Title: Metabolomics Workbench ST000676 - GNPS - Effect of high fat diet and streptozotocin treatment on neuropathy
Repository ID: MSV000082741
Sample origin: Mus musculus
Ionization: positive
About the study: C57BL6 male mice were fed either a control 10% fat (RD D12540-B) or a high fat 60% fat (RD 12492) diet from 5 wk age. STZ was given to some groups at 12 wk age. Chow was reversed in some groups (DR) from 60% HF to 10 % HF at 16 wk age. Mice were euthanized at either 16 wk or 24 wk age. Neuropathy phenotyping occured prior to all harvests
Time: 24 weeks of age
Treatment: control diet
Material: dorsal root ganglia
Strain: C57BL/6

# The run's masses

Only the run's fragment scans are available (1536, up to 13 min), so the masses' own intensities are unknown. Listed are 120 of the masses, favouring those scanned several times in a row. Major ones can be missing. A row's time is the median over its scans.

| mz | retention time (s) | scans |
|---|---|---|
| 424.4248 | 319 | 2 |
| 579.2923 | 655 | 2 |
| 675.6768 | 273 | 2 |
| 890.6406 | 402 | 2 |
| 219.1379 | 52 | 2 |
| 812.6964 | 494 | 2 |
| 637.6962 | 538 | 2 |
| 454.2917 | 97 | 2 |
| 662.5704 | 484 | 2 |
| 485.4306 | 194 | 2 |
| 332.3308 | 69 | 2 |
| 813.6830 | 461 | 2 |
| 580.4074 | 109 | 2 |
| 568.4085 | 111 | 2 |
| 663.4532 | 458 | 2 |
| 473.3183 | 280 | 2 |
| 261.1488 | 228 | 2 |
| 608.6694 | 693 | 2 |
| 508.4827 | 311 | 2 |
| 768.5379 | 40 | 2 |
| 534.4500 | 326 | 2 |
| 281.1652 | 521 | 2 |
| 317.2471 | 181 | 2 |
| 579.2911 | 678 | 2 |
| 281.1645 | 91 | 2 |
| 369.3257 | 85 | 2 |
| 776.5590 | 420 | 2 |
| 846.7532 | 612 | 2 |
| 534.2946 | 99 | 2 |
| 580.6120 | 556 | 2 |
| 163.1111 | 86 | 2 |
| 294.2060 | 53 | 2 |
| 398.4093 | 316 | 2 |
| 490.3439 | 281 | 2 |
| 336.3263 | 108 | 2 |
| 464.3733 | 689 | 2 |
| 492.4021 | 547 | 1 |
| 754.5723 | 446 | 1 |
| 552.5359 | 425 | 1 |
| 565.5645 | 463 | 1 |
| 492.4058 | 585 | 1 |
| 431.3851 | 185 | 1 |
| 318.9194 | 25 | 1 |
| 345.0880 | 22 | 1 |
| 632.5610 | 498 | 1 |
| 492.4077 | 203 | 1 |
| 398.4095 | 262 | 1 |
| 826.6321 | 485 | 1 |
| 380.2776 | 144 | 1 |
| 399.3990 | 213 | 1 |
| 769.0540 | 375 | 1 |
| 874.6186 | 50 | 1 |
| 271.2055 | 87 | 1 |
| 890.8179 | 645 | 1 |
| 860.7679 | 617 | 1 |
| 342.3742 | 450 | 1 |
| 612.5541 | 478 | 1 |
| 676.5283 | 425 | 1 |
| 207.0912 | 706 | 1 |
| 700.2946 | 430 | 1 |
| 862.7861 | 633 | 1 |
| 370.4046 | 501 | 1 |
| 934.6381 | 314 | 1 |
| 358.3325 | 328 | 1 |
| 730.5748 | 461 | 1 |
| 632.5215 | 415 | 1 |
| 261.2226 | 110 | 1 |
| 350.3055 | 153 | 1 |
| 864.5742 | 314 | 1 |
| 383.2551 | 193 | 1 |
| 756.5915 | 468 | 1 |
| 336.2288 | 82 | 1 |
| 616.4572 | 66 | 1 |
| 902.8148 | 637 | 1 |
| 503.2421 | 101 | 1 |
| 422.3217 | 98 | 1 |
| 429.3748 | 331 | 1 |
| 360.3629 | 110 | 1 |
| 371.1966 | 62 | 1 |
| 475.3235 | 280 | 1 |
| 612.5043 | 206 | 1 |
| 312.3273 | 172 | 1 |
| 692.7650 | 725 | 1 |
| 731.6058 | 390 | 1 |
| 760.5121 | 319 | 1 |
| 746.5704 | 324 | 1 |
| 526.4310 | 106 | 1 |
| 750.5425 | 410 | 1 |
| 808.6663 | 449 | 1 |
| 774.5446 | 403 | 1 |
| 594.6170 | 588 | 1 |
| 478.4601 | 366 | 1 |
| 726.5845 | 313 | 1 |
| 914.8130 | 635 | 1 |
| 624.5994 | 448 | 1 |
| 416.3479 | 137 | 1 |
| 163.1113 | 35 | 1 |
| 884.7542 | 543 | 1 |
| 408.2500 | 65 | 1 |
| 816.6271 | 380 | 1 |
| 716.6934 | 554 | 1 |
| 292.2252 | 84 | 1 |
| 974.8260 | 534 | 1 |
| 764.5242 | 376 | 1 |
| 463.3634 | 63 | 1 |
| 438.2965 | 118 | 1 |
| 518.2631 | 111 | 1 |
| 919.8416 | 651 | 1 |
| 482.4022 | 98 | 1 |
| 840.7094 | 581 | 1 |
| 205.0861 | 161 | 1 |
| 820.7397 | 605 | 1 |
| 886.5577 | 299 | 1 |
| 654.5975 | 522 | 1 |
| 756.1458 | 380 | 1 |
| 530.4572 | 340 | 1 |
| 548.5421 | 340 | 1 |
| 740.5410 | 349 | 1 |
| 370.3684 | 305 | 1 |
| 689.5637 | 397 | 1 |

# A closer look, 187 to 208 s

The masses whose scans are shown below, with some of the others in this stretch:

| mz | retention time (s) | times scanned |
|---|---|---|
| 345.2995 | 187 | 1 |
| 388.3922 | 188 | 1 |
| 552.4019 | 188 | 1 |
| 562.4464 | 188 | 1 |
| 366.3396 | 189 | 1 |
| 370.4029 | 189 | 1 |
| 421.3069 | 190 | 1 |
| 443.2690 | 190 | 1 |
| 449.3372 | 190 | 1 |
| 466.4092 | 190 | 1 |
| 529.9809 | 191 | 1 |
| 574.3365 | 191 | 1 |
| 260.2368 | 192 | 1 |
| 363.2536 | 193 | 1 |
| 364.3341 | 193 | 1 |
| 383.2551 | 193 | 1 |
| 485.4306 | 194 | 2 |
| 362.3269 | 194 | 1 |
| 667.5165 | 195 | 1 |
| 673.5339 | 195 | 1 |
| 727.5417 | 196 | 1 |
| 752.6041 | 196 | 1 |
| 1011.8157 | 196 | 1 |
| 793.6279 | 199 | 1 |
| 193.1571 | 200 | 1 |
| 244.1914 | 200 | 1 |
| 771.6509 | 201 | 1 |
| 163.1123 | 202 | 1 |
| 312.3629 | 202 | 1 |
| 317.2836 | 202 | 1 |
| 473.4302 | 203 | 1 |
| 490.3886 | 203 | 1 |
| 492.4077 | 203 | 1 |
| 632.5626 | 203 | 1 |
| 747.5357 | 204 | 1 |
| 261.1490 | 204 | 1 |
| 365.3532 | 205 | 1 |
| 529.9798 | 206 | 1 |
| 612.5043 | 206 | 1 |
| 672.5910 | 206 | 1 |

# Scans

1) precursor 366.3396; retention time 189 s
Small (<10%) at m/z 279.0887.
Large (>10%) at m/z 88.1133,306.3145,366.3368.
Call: Tentative composition C23H44NO2+. Confidence 0.62.
Peaks:
88.1133 = C5H14N+
306.3145 = C21H40N+ loss of C2H4O2
366.3368 = precursor

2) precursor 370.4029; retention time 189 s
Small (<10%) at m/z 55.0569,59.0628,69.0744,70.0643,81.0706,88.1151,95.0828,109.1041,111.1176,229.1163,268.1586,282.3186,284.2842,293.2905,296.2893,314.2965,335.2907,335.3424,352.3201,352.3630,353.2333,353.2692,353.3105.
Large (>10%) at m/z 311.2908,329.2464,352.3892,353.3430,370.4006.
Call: Low-mass fragments fit 111.1176 C8H15+, 81.0706 C6H9+. No formula scored well. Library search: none.

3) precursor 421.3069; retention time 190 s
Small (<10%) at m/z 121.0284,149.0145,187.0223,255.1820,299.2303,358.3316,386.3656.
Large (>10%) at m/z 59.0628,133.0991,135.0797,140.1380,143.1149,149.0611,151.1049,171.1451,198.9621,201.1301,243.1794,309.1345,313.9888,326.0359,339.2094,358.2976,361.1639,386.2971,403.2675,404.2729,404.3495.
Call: Tentative composition C27H42NaO2+. This ion alone may not settle the call.

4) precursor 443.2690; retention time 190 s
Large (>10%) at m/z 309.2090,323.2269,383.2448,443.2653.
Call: Tentative formulas, best first: C21H39N4O4S+ 0.12. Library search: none.

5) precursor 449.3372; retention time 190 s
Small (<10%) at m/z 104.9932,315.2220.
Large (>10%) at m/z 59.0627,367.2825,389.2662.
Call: Tentative formulas, best first: C26H45N2O4+ 0.52. Top candidate: [M+H]+ of C26H44N2O4. Assuming C26H45N2O4+: fragment formulas: 389.2662 C24H37O4+, 367.2825 C22H39O4+. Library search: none.

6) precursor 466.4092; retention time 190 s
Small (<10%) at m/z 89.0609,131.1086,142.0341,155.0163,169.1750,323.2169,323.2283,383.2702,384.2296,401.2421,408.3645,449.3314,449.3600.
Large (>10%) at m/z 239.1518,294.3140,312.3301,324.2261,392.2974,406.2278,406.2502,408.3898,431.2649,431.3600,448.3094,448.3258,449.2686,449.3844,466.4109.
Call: Tentative composition C25H56NO6+.

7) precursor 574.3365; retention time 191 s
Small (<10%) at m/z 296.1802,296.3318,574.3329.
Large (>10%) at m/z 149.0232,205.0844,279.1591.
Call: Tentative composition C32H48NO8+. This ion alone may not settle the call. Confidence 0.74.
Peaks:
149.0232 = C8H5O3+
205.0844 = C12H13O3+
279.1591 = C16H23O4+
296.3318 = C20H42N+
574.3329 = precursor

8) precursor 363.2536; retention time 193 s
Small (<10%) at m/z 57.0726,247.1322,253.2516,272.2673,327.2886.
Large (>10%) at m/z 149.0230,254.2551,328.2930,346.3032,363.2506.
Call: Tentative composition C22H35O4+. Much of the strong signal is not assigned to this ion.

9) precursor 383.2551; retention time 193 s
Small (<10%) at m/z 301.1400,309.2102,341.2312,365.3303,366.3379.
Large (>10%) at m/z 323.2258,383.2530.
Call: Ion formula C20H40KO4+; adduct and structure open. This ion alone may not settle the call.

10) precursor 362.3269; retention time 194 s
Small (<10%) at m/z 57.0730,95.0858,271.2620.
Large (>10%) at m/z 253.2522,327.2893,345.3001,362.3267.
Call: Probably MG 17:0, C20H40O4, as [M+NH4]+. Confidence 0.83.
Peaks:
253.2522 = C17H33O+
271.2620 = C17H35O2+ loss of C3H9NO2
327.2893 = C20H39O3+ loss of H2O + NH3
345.3001 = C20H41O4+ loss of NH3
362.3267 = precursor

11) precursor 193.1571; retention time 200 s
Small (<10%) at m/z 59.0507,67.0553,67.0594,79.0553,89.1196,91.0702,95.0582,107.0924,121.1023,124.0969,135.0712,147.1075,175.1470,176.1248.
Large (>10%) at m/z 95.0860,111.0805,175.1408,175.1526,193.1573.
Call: Tentative composition C13H21O+. Possibly formed in the source.

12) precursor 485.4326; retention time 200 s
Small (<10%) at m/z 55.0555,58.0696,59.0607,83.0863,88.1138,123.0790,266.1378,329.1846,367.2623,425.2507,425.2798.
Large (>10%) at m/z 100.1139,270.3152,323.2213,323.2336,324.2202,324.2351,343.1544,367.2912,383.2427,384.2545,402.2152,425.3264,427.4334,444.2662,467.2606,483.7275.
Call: Low-mass fragments fit 83.0863 C6H11+, 55.0555 C4H7+. No formula scored well. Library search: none.

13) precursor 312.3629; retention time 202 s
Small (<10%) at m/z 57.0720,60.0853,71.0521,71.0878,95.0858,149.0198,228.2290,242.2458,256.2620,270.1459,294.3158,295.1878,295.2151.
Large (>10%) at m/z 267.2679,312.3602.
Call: Tentative composition C21H46N+. A better scan would help confirm this.

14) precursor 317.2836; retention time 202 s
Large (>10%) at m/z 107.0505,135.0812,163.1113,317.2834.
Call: Tentative composition C22H37O+. Confidence 0.75.
Peaks:
107.0505 = C7H7O+
135.0812 = C9H11O+ loss of C13H26
163.1113 = C11H15O+ loss of C11H22
317.2834 = precursor

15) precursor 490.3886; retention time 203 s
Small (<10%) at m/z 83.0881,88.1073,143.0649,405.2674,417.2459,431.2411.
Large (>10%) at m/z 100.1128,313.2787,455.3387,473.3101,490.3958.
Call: Low-mass fragments fit 100.1128 C6H14N+. Tentative formulas, best first: C30H52NO4+ 0.53. Top candidate: [M+H]+ of C30H51NO4. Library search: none.

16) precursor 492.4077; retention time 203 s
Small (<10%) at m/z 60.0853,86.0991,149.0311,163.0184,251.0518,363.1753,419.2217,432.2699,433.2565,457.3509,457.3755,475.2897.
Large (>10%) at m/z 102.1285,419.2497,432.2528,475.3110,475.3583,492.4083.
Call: Tentative composition C30H54NO4+. A better scan would help confirm this. Confidence 0.78.

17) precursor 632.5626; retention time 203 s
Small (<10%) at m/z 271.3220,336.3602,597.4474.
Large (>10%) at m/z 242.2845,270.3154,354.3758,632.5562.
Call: Tentative formulas, best first: C40H74NO4+ 0.48. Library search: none.

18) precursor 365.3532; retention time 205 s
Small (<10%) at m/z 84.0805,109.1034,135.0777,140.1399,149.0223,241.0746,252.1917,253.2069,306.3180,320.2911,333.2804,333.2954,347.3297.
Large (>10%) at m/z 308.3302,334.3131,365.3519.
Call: Precursor loses CH5N to 334.3131. Tentative formulas, best first: C23H45N2O+ 0.66. Top candidate: [M+H]+ of C23H44N2O. Assuming C23H45N2O+: fragment formulas: 334.3131 C22H40NO+, 308.3302 C21H42N+, 306.3180 C21H40N+, 84.0805 C5H10N+. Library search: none.

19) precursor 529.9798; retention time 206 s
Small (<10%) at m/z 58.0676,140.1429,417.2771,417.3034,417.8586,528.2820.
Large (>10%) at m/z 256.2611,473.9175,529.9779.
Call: Precursor loses C4H8 to 473.9175. Low-mass fragments fit 140.1429 C9H18N+. No formula scored well. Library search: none.

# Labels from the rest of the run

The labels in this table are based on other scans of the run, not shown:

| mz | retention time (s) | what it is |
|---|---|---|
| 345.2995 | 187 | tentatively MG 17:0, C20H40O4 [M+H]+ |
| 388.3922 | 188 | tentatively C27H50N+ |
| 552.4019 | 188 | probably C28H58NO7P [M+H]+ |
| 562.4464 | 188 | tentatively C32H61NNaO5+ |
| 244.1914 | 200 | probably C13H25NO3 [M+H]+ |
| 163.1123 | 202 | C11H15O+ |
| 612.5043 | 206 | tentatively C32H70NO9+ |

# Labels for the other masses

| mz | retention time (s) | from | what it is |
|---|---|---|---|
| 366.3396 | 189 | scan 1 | tentatively C23H44NO2+ |
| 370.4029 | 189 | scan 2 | unknown |
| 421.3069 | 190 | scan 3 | tentatively C27H42NaO2+ |
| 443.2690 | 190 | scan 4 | unknown |
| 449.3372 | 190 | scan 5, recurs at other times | unknown (perhaps background, or a peak's tail) |
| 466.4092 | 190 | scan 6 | tentatively C25H56NO6+, in a PEG-type series, so probably a contaminant |
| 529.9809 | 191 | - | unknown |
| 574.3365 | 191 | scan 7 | tentatively C32H48NO8+ |
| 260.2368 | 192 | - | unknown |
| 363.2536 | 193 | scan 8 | tentatively C22H35O4+ (the spectrum may be mixed) |
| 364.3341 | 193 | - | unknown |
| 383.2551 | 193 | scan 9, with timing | probably [M+K]+ of the molecule that gives 362.3269 (likely MG 17:0) |
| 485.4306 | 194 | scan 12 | unknown |
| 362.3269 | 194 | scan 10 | likely MG 17:0, C20H40O4 [M+NH4]+ |
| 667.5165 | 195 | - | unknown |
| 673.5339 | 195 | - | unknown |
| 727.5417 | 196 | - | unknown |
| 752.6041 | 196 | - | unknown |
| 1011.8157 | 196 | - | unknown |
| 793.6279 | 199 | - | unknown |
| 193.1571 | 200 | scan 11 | tentatively C13H21O+ |
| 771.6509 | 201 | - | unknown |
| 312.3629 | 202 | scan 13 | tentatively C21H46N+ |
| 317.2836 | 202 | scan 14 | tentatively C22H37O+ |
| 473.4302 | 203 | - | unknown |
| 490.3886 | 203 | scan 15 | unknown |
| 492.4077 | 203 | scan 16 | tentatively C30H54NO4+ |
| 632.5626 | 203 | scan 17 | unknown |
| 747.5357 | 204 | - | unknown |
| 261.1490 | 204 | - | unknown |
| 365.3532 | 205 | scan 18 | unknown |
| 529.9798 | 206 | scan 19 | unknown |
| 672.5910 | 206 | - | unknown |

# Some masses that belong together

- At 194 s, 2 masses probably come from one molecule, likely MG 17:0 (C20H40O4): 362.3269 [M+NH4]+ and 383.2551 [M+K]+.